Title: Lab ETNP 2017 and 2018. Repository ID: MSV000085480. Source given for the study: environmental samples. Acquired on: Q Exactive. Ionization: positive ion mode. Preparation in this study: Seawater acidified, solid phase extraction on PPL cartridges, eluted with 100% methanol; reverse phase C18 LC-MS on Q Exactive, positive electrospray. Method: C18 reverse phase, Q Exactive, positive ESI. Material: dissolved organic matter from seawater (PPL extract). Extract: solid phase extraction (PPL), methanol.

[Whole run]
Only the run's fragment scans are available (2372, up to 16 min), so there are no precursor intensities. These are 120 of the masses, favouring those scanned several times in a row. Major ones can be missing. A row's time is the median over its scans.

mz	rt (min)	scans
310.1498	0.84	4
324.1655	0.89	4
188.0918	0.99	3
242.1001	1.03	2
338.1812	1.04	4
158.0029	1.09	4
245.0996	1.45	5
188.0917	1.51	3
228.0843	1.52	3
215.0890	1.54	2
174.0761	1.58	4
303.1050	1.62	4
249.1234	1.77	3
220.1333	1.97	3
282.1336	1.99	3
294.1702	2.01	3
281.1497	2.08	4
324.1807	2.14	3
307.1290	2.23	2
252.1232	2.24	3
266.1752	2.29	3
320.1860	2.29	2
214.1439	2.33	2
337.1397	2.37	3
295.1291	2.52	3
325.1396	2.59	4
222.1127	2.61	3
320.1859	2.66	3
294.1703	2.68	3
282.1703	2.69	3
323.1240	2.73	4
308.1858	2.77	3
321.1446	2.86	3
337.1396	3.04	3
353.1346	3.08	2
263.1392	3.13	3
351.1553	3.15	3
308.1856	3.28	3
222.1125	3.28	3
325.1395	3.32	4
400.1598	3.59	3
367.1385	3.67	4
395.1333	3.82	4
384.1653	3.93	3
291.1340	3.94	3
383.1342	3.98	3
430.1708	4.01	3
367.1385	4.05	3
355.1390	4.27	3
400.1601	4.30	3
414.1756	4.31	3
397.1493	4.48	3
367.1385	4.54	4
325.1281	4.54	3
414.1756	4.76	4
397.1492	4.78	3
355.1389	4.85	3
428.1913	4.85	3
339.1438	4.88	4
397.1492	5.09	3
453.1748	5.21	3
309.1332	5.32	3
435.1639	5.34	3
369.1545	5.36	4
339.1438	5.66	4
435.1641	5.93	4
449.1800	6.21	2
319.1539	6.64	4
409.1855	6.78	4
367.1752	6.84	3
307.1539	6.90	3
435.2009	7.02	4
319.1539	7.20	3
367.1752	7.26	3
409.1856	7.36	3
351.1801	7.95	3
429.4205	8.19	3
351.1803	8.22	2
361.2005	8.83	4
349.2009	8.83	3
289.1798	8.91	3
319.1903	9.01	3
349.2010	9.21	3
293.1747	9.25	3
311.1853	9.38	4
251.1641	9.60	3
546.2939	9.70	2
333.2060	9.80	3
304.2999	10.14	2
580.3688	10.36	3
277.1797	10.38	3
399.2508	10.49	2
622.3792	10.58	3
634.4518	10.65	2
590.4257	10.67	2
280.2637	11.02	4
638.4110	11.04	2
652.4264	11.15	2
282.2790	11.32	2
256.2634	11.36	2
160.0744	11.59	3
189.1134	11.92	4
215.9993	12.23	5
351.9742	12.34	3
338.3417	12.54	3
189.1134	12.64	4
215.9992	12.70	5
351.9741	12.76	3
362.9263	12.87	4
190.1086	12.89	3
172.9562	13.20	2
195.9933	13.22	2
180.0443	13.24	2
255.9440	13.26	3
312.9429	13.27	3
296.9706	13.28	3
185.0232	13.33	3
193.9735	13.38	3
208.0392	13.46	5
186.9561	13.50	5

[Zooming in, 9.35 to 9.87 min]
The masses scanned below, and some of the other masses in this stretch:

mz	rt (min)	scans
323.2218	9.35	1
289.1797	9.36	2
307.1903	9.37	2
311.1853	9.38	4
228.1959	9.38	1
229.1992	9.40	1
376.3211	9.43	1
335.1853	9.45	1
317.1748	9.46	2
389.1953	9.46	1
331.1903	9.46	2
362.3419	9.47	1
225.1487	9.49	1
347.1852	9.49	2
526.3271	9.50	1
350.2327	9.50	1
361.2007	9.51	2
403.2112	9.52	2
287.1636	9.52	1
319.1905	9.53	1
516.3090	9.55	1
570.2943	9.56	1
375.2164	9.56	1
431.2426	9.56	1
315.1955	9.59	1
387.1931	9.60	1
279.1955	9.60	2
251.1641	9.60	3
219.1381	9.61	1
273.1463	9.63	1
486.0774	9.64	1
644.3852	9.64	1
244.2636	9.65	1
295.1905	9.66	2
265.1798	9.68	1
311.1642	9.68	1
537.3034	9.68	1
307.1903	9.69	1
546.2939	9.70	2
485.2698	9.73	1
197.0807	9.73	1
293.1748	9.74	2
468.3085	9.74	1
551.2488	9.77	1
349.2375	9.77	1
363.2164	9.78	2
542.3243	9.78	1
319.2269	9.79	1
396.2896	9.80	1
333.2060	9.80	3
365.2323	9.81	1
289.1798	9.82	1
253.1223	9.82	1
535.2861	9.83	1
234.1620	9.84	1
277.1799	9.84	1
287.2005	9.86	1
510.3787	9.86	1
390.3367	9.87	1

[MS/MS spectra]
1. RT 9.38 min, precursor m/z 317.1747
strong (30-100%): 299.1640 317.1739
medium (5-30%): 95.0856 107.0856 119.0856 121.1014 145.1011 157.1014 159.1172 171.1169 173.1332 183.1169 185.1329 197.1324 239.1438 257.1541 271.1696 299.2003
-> The ion is C19H25O4+. Estimated probability 1.00.
Peak assignments:
  95.0856 = C7H11+
  107.0856 = C8H11+
  119.0856 = C9H11+
  121.1014 = C9H13+
  157.1014 = C12H13+
  159.1172 = C12H15+
  171.1169 = C13H15+
  173.1332 = C13H17+
  183.1169 = C14H15+
  185.1329 = C14H17+
  197.1324 = C15H17+
  239.1438 = C17H19O+ loss of C2H6O3
  257.1541 = C17H21O2+ loss of C2H4O2
  271.1696 = C18H23O2+ loss of CH2O2
  299.1640 = C19H23O3+ loss of H2O
  317.1739 = precursor

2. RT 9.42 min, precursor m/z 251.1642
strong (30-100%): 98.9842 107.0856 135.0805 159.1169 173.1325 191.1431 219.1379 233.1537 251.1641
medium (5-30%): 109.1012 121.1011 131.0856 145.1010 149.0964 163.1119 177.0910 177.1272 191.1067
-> Ion C15H23O3+, likely [M+H]+ of C15H22O3; structure open. Estimated probability 0.96.
Peak assignments:
  107.0856 = C8H11+
  109.1012 = C8H13+
  121.1011 = C9H13+
  131.0856 = C10H11+
  135.0805 = C9H11O+
  149.0964 = C10H13O+
  159.1169 = C12H15+ loss of C3H8O3
  163.1119 = C11H15O+ loss of C4H8O2
  173.1325 = C13H17+ loss of C2H6O3
  177.0910 = C11H13O2+ loss of C4H10O
  177.1272 = C12H17O+ loss of C3H6O2
  191.1067 = C12H15O2+ loss of C3H8O
  191.1431 = C13H19O+ loss of C2H4O2
  219.1379 = C14H19O2+ loss of CH4O
  233.1537 = C15H21O2+ loss of H2O
  251.1641 = precursor

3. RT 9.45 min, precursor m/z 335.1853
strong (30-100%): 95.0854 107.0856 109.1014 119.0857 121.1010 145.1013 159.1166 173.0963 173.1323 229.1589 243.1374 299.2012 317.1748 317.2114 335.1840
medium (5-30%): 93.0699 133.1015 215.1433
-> The ion is C19H27O5+. Estimated probability 1.00.
Peak assignments:
  93.0699 = C7H9+
  95.0854 = C7H11+
  107.0856 = C8H11+
  109.1014 = C8H13+
  119.0857 = C9H11+
  121.1010 = C9H13+
  133.1015 = C10H13+
  159.1166 = C12H15+
  173.0963 = C12H13O+
  173.1323 = C13H17+
  215.1433 = C15H19O+
  229.1589 = C16H21O+
  243.1374 = C16H19O2+ loss of C3H8O3
  317.1748 = C19H25O4+ loss of H2O
  335.1840 = precursor

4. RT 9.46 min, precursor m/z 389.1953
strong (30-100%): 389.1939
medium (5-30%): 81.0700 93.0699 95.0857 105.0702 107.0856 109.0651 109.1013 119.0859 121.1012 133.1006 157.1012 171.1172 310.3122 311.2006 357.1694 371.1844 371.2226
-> The ion is C22H29O6+. Estimated probability 1.00.
Peak assignments:
  81.0700 = C6H9+
  93.0699 = C7H9+
  95.0857 = C7H11+
  105.0702 = C8H9+
  107.0856 = C8H11+
  109.0651 = C7H9O+
  109.1013 = C8H13+
  119.0859 = C9H11+
  121.1012 = C9H13+
  133.1006 = C10H13+
  157.1012 = C12H13+
  171.1172 = C13H15+
  311.2006 = C21H27O2+ loss of CH2O4
  357.1694 = C21H25O5+ loss of CH4O
  371.1844 = C22H27O5+ loss of H2O
  389.1939 = precursor

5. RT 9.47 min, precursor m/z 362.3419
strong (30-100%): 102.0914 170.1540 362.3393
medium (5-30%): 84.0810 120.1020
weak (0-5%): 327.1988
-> Formula candidates: C24H44NO+ 0.78. If right, neutral C24H43NO, [M+H]+. Assuming C24H44NO+: fragments: 170.1540 C10H20NO+, 102.0914 C5H12NO+, 84.0810 C5H10N+. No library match.

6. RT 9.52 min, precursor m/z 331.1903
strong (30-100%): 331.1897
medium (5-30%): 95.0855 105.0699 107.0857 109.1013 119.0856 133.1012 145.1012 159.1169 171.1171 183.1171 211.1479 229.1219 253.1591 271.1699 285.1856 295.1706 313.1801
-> The ion is C20H27O4+. Estimated probability 1.00.
Peak assignments:
  95.0855 = C7H11+
  105.0699 = C8H9+
  107.0857 = C8H11+
  109.1013 = C8H13+
  119.0856 = C9H11+
  133.1012 = C10H13+
  159.1169 = C12H15+
  171.1171 = C13H15+
  183.1171 = C14H15+
  211.1479 = C16H19+
  229.1219 = C15H17O2+
  253.1591 = C18H21O+ loss of C2H6O3
  271.1699 = C18H23O2+ loss of C2H4O2
  285.1856 = C19H25O2+ loss of CH2O2
  313.1801 = C20H25O3+ loss of H2O
  331.1897 = precursor

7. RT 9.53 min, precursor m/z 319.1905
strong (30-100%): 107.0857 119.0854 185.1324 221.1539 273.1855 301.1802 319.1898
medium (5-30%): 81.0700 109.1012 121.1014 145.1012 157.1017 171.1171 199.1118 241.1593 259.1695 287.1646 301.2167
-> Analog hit: 3,8,12,16-tetramethyl-7,18-dioxatricyclo[13.3.0.06,8]octadeca-2,11,15-trien-17-one | CC1=CCCC2(C)OC2CCC(C)=CC2OC(=O)C(C)=C2CC1 | [M+H]+ | delta +1.9793 | +O -CH2. That gives C19H26O4 ([M+H]+). The scaffold is a hypothesis.
Peak assignments:
  81.0700 = C6H9+
  107.0857 = C8H11+
  109.1012 = C8H13+
  119.0854 = C9H11+
  121.1014 = C9H13+
  157.1017 = C12H13+
  171.1171 = C13H15+
  185.1324 = C14H17+
  199.1118 = C14H15O+
  241.1593 = C17H21O+ loss of C2H6O3
  259.1695 = C17H23O2+ loss of C2H4O2
  273.1855 = C18H25O2+ loss of CH2O2
  301.1802 = C19H25O3+ loss of H2O
  319.1898 = precursor

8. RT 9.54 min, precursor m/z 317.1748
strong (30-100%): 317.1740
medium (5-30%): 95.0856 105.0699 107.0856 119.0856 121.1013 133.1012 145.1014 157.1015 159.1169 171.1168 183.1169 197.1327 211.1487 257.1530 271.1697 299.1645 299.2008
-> The ion is C19H25O4+. Estimated probability 1.00.
Peak assignments:
  95.0856 = C7H11+
  105.0699 = C8H9+
  107.0856 = C8H11+
  119.0856 = C9H11+
  121.1013 = C9H13+
  133.1012 = C10H13+
  157.1015 = C12H13+
  159.1169 = C12H15+
  171.1168 = C13H15+
  183.1169 = C14H15+
  197.1327 = C15H17+
  211.1487 = C16H19+
  257.1530 = C17H21O2+ loss of C2H4O2
  271.1697 = C18H23O2+ loss of CH2O2
  299.1645 = C19H23O3+ loss of H2O
  317.1740 = precursor

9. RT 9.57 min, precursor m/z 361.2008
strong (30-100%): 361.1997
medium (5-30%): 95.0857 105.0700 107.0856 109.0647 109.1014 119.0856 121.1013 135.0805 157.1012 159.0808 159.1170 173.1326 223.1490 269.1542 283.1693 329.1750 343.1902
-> The ion is C21H29O5+. Estimated probability 1.00.
Peak assignments:
  95.0857 = C7H11+
  105.0700 = C8H9+
  107.0856 = C8H11+
  109.0647 = C7H9O+
  109.1014 = C8H13+
  119.0856 = C9H11+
  121.1013 = C9H13+
  135.0805 = C9H11O+
  157.1012 = C12H13+
  159.0808 = C11H11O+
  159.1170 = C12H15+
  173.1326 = C13H17+
  223.1490 = C17H19+
  269.1542 = C18H21O2+ loss of C3H8O3
  283.1693 = C19H23O2+ loss of C2H6O3
  329.1750 = C20H25O4+ loss of CH4O
  343.1902 = C21H27O4+ loss of H2O
  361.1997 = precursor

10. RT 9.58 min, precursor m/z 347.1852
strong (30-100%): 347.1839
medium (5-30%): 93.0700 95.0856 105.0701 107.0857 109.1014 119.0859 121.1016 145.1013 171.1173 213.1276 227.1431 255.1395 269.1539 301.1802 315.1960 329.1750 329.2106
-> The ion is C20H27O5+. Estimated probability 0.99.
Peak assignments:
  93.0700 = C7H9+
  95.0856 = C7H11+
  105.0701 = C8H9+
  107.0857 = C8H11+
  109.1014 = C8H13+
  119.0859 = C9H11+
  121.1016 = C9H13+
  171.1173 = C13H15+
  213.1276 = C15H17O+
  227.1431 = C16H19O+
  269.1539 = C18H21O2+ loss of C2H6O3
  301.1802 = C19H25O3+ loss of CH2O2
  329.1750 = C20H25O4+ loss of H2O
  347.1839 = precursor

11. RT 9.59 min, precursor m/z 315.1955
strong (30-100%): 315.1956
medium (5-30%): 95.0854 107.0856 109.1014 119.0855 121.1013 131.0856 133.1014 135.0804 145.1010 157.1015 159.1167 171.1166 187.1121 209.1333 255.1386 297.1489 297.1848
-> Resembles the [M+H-2H2O]+ spectrum of 7-hydroxy-10-(hydroxymethyl)-4,8,11,15-tetramethylbicyclo[11.2.0]pentadeca-4,8,14-trien-6-one (CC1=CC(=O)C(O)C(C)=CC(CO)C(C)CC2C=C(C)C2CC1, m/z 283.2056); the precursor differs by +O2. Ion formula C20H27O3+. Treat the relationship as a lead only.
Peak assignments:
  95.0854 = C7H11+
  107.0856 = C8H11+
  109.1014 = C8H13+
  119.0855 = C9H11+
  121.1013 = C9H13+
  131.0856 = C10H11+
  133.1014 = C10H13+
  135.0804 = C9H11O+
  157.1015 = C12H13+
  159.1167 = C12H15+
  171.1166 = C13H15+
  187.1121 = C13H15O+
  209.1333 = C16H17+
  255.1386 = C17H19O2+ loss of C3H8O
  297.1848 = C20H25O2+ loss of H2O
  315.1956 = precursor

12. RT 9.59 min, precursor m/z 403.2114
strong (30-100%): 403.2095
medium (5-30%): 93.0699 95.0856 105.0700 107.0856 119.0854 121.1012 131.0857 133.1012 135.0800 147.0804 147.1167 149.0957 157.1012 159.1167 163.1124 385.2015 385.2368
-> The ion is C23H31O6+. Estimated probability 1.00.
Peak assignments:
  93.0699 = C7H9+
  95.0856 = C7H11+
  105.0700 = C8H9+
  107.0856 = C8H11+
  119.0854 = C9H11+
  121.1012 = C9H13+
  131.0857 = C10H11+
  133.1012 = C10H13+
  135.0800 = C9H11O+
  147.0804 = C10H11O+
  147.1167 = C11H15+
  149.0957 = C10H13O+
  157.1012 = C12H13+
  159.1167 = C12H15+
  163.1124 = C11H15O+
  385.2015 = C23H29O5+ loss of H2O
  403.2095 = precursor

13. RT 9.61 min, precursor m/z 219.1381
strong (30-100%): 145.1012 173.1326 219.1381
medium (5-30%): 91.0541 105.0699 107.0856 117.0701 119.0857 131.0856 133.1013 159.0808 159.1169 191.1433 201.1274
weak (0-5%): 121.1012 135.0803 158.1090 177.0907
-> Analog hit: parthenolide | C=C1C(=O)OC2C1CCC(C)=CCCC1(C)OC21 | [M+H-H2O]+ | delta -12.0000 | -C. That gives C14H19O2+. The formula is firmer than the structure.
Peak assignments:
  91.0541 = C7H7+
  105.0699 = C8H9+
  107.0856 = C8H11+
  117.0701 = C9H9+
  119.0857 = C9H11+
  121.1012 = C9H13+ loss of C5H6O2
  131.0856 = C10H11+ loss of C4H8O2
  133.1013 = C10H13+ loss of C4H6O2
  135.0803 = C9H11O+ loss of C5H8O
  159.0808 = C11H11O+ loss of C3H8O
  159.1169 = C12H15+ loss of C2H4O2
  173.1326 = C13H17+ loss of CH2O2
  177.0907 = C11H13O2+ loss of C3H6
  191.1433 = C13H19O+ loss of CO
  201.1274 = C14H17O+ loss of H2O
  219.1381 = precursor

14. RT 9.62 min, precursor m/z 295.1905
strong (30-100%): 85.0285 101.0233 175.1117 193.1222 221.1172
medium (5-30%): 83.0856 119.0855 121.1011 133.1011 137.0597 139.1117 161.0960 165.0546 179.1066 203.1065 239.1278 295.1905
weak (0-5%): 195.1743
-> Ion C17H27O4+, likely [M+H]+ of C17H26O4; structure open. Estimated probability 0.87.
Peak assignments:
  83.0856 = C6H11+
  85.0285 = C4H5O2+
  101.0233 = C4H5O3+
  119.0855 = C9H11+
  121.1011 = C9H13+
  133.1011 = C10H13+
  137.0597 = C8H9O2+
  139.1117 = C9H15O+
  161.0960 = C11H13O+
  165.0546 = C9H9O3+
  175.1117 = C12H15O+
  179.1066 = C11H15O2+
  193.1222 = C12H17O2+
  195.1743 = C13H23O+
  221.1172 = C13H17O3+ loss of C4H10O
  239.1278 = C13H19O4+ loss of C4H8
  295.1905 = precursor

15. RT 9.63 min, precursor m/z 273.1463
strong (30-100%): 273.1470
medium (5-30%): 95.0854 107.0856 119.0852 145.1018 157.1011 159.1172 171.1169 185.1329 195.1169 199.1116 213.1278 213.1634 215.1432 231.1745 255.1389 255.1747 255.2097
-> This mass peaks at the same time as that of scan 2, and together they fit one molecule, C15H22O3, as [M+H]+ there and [M+Na]+ here. The ion is then C15H22NaO3+.
Peak assignments:
  95.0854 = C7H11+
  107.0856 = C8H11+
  119.0852 = C9H11+
  157.1011 = C12H13+
  159.1172 = C12H15+
  171.1169 = C13H15+
  185.1329 = C14H17+
  195.1169 = C15H15+
  199.1116 = C14H15O+
  213.1278 = C15H17O+
  215.1432 = C15H19O+
  273.1470 = precursor

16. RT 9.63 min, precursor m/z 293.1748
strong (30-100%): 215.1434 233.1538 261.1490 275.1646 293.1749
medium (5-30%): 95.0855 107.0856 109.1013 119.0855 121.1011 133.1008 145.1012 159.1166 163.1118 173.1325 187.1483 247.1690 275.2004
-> The ion is C17H25O4+. Estimated probability 1.00.
Peak assignments:
  95.0855 = C7H11+
  107.0856 = C8H11+
  109.1013 = C8H13+
  119.0855 = C9H11+
  121.1011 = C9H13+
  133.1008 = C10H13+
  159.1166 = C12H15+
  163.1118 = C11H15O+
  173.1325 = C13H17+
  187.1483 = C14H19+
  215.1434 = C15H19O+ loss of C2H6O3
  233.1538 = C15H21O2+ loss of C2H4O2
  247.1690 = C16H23O2+ loss of CH2O2
  261.1490 = C16H21O3+ loss of CH4O
  275.1646 = C17H23O3+ loss of H2O
  293.1749 = precursor

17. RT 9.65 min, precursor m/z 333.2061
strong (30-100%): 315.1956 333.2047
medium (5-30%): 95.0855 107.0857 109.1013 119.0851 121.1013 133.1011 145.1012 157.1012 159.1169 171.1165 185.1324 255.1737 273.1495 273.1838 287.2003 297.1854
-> Ion C20H29O4+, likely [M+H]+ of C20H28O4; structure open. Estimated probability 0.85.
Peak assignments:
  95.0855 = C7H11+
  107.0857 = C8H11+
  109.1013 = C8H13+
  119.0851 = C9H11+
  121.1013 = C9H13+
  133.1011 = C10H13+
  157.1012 = C12H13+
  159.1169 = C12H15+
  171.1165 = C13H15+
  185.1324 = C14H17+
  255.1737 = C18H23O+ loss of C2H6O3
  273.1495 = C17H21O3+ loss of C3H8O
  287.2003 = C19H27O2+ loss of CH2O2
  297.1854 = C20H25O2+ loss of 2 H2O
  315.1956 = C20H27O3+ loss of H2O
  333.2047 = precursor

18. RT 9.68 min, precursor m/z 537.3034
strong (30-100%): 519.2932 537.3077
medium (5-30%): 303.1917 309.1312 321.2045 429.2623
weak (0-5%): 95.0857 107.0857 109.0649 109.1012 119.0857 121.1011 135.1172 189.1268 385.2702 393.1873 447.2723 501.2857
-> Neutral losses: H2O to 519.2932. Small ions: 135.1172 C10H15+, 121.1011 C9H13+, 119.0857 C9H11+, 109.1012 C8H13+, 109.0649 C7H9O+, 107.0857 C8H11+, 95.0857 C7H11+. Formula: undetermined. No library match.

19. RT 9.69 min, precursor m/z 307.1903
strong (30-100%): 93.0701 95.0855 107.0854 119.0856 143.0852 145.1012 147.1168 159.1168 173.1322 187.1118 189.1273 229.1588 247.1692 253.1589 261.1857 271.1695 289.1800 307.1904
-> The ion is C18H27O4+. Estimated probability 0.99.
Peak assignments:
  93.0701 = C7H9+
  95.0855 = C7H11+
  107.0854 = C8H11+
  119.0856 = C9H11+
  143.0852 = C11H11+
  147.1168 = C11H15+
  159.1168 = C12H15+
  173.1322 = C13H17+
  187.1118 = C13H15O+
  189.1273 = C13H17O+
  229.1588 = C16H21O+ loss of C2H6O3
  247.1692 = C16H23O2+ loss of C2H4O2
  253.1589 = C18H21O+ loss of 3 H2O
  261.1857 = C17H25O2+ loss of CH2O2
  271.1695 = C18H23O2+ loss of 2 H2O
  289.1800 = C18H25O3+ loss of H2O
  307.1904 = precursor

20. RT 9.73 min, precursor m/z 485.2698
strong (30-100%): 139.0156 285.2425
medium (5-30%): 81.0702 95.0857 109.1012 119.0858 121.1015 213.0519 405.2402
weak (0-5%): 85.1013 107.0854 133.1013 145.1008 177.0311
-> Small ions: 121.1015 C9H13+, 119.0858 C9H11+, 109.1012 C8H13+, 95.0857 C7H11+, 81.0702 C6H9+. Formula: undetermined. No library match.

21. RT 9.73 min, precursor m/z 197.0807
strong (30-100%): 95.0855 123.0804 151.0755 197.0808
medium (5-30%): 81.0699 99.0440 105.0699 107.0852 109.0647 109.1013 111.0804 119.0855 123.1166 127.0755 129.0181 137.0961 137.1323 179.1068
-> Ion C10H13O4+, likely [M+H]+ of C10H12O4; structure open. Estimated probability 0.78.
Peak assignments:
  81.0699 = C6H9+
  95.0855 = C7H11+
  99.0440 = C5H7O2+ loss of C5H6O2
  105.0699 = C8H9+ loss of C2H4O4
  107.0852 = C8H11+ loss of C2H2O4
  109.0647 = C7H9O+ loss of C3H4O3
  109.1013 = C8H13+ loss of C2O4
  111.0804 = C7H11O+ loss of C3H2O3
  119.0855 = C9H11+ loss of CH2O4
  123.0804 = C8H11O+ loss of C2H2O3
  127.0755 = C7H11O2+ loss of C3H2O2
  129.0181 = C5H5O4+ loss of C5H8
  151.0755 = C9H11O2+ loss of CH2O2
  197.0808 = precursor

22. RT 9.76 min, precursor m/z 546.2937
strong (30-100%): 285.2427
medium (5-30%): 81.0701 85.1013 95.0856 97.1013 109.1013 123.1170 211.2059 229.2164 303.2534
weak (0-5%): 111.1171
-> Tentatively the lipid SQMG 14:0 (C23H44O11S, [M+NH4]+). Estimated probability 0.67.
Peak assignments:
  81.0701 = C6H9+
  85.1013 = C6H13+
  95.0856 = C7H11+
  97.1013 = C7H13+
  109.1013 = C8H13+
  111.1171 = C8H15+
  123.1170 = C9H15+
  211.2059 = C14H27O+
  229.2164 = C14H29O2+
  285.2427 = C17H33O3+
  303.2534 = C17H35O4+

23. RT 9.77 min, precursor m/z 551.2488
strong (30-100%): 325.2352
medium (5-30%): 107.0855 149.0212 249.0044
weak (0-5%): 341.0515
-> Comes out with scan 22, and together they fit one molecule, C23H44O11S, as [M+NH4]+ there and [M+Na]+ here. Probably SQMG 14:0, C23H44O11S, as [M+Na]+. Estimated probability 0.76.
Peak assignments:
  107.0855 = C8H11+
  249.0044 = C6H10NaO7S+
  325.2352 = C17H34NaO4+
  341.0515 = C9H18NaO10S+

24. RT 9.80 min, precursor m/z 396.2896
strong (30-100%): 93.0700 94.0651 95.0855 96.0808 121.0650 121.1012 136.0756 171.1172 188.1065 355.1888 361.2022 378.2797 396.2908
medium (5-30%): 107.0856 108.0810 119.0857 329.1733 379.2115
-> The ion is C26H38NO2+. Estimated probability 0.99.
Peak assignments:
  93.0700 = C7H9+
  94.0651 = C6H8N+
  95.0855 = C7H11+
  96.0808 = C6H10N+
  107.0856 = C8H11+
  108.0810 = C7H10N+
  119.0857 = C9H11+
  121.0650 = C8H9O+
  121.1012 = C9H13+
  136.0756 = C8H10NO+
  171.1172 = C13H15+
  188.1065 = C12H14NO+
  378.2797 = C26H36NO+ loss of H2O
  396.2908 = precursor

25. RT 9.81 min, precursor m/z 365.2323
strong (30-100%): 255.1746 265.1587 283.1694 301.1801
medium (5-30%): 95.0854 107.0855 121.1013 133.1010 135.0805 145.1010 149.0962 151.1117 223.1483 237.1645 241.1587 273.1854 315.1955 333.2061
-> Ion C21H33O5+, likely [M+H]+ of C21H32O5; structure open. Estimated probability 0.88.
Peak assignments:
  95.0854 = C7H11+
  107.0855 = C8H11+
  121.1013 = C9H13+
  133.1010 = C10H13+
  135.0805 = C9H11O+
  149.0962 = C10H13O+
  151.1117 = C10H15O+
  237.1645 = C18H21+
  255.1746 = C18H23O+
  265.1587 = C19H21O+
  273.1854 = C18H25O2+ loss of C3H8O3
  283.1694 = C19H23O2+
  301.1801 = C19H25O3+
  315.1955 = C20H27O3+
  333.2061 = C20H29O4+ loss of CH4O

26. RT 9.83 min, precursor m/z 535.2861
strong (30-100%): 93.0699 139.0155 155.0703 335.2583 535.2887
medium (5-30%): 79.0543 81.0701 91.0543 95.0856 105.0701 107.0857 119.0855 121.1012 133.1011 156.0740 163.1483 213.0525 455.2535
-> Tentative composition C27H44NaO9+. This ion alone may not settle the call. Estimated probability 0.70.
Peak assignments:
  79.0543 = C6H7+
  81.0701 = C6H9+
  91.0543 = C7H7+
  93.0699 = C7H9+
  95.0856 = C7H11+
  105.0701 = C8H9+
  107.0857 = C8H11+
  119.0855 = C9H11+
  121.1012 = C9H13+
  133.1011 = C10H13+
  155.0703 = C8H11O3+
  163.1483 = C12H19+
  213.0525 = C11H10NaO3+
  335.2583 = C21H35O3+
  535.2887 = precursor

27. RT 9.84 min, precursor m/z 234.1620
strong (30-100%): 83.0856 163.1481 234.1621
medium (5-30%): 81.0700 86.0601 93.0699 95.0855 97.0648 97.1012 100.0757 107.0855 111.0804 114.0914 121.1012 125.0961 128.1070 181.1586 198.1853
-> Tentative composition C12H25ClNO+. Estimated probability 0.79.
Peak assignments:
  81.0700 = C6H9+
  83.0856 = C6H11+
  86.0601 = C4H8NO+
  93.0699 = C7H9+
  95.0855 = C7H11+
  97.0648 = C6H9O+
  97.1012 = C7H13+
  100.0757 = C5H10NO+
  107.0855 = C8H11+
  111.0804 = C7H11O+
  114.0914 = C6H12NO+
  121.1012 = C9H13+
  125.0961 = C8H13O+
  128.1070 = C7H14NO+
  198.1853 = C12H24NO+ loss of HCl
  234.1621 = precursor

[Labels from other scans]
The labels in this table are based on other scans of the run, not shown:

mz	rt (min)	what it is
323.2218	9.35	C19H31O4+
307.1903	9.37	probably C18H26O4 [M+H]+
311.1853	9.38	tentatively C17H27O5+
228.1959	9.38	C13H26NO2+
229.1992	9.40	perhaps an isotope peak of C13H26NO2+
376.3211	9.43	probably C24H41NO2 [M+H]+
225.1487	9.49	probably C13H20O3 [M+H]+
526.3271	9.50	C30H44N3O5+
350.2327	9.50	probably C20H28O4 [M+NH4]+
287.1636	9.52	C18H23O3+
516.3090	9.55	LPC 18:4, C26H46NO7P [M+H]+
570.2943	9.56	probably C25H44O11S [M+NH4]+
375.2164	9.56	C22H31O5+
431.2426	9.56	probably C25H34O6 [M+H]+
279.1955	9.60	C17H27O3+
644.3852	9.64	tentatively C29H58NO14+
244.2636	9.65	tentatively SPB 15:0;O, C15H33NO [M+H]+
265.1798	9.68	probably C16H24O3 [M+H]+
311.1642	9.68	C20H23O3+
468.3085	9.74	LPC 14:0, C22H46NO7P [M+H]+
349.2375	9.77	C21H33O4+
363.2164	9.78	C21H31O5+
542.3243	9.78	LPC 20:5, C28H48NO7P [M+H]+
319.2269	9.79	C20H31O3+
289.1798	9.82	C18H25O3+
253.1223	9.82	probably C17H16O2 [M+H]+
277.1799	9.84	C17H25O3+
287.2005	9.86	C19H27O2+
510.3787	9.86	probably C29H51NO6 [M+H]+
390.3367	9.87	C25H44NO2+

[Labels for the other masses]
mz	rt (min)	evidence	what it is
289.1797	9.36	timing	probably [M+H-H2O]+ of the molecule that gives 307.1903 (C18H26O4)
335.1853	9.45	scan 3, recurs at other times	C19H27O5+ (perhaps background, or a peak's tail)
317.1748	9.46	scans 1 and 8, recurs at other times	C19H25O4+ (perhaps background, or a peak's tail)
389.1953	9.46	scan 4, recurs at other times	C22H29O6+ (perhaps background, or a peak's tail)
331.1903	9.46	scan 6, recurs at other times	C20H27O4+ (perhaps background, or a peak's tail)
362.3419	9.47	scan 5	unlabelled
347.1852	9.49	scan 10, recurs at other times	C20H27O5+ (perhaps background, or a peak's tail)
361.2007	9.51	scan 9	C21H29O5+
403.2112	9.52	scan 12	C23H31O6+
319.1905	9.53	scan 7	probably C19H26O4 [M+H]+
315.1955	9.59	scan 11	C20H27O3+
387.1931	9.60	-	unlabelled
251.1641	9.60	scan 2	probably C15H22O3 [M+H]+
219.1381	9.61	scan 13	C14H19O2+
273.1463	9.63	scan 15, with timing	probably [M+Na]+ of the molecule that gives 251.1641 (C15H22O3)
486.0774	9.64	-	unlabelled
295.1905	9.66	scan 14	probably C17H26O4 [M+H]+
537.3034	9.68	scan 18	unlabelled
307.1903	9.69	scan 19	C18H27O4+
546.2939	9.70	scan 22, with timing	probably [M+NH4]+ of the molecule that gives 551.2488 (likely SQMG 14:0)
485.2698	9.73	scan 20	unlabelled
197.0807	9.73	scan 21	probably C10H12O4 [M+H]+
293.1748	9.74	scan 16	C17H25O4+
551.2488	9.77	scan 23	likely SQMG 14:0, C23H44O11S [M+Na]+
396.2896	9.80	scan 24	C26H38NO2+
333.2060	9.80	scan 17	probably C20H28O4 [M+H]+
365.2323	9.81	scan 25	probably C21H32O5 [M+H]+
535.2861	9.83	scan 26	tentatively C27H44NaO9+
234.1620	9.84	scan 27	tentatively C12H25ClNO+

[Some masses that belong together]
- At 9.37 min, 2 masses probably come from one molecule, C18H26O4: 307.1903 [M+H]+ and 289.1797 [M+H-H2O]+.
- At 9.60 min, 2 masses probably come from one molecule, C15H22O3: 251.1641 [M+H]+ and 273.1463 [M+Na]+.
- At 9.77 min, 2 masses probably come from one molecule, likely SQMG 14:0 (C23H44O11S): 551.2488 [M+Na]+ and 546.2939 [M+NH4]+.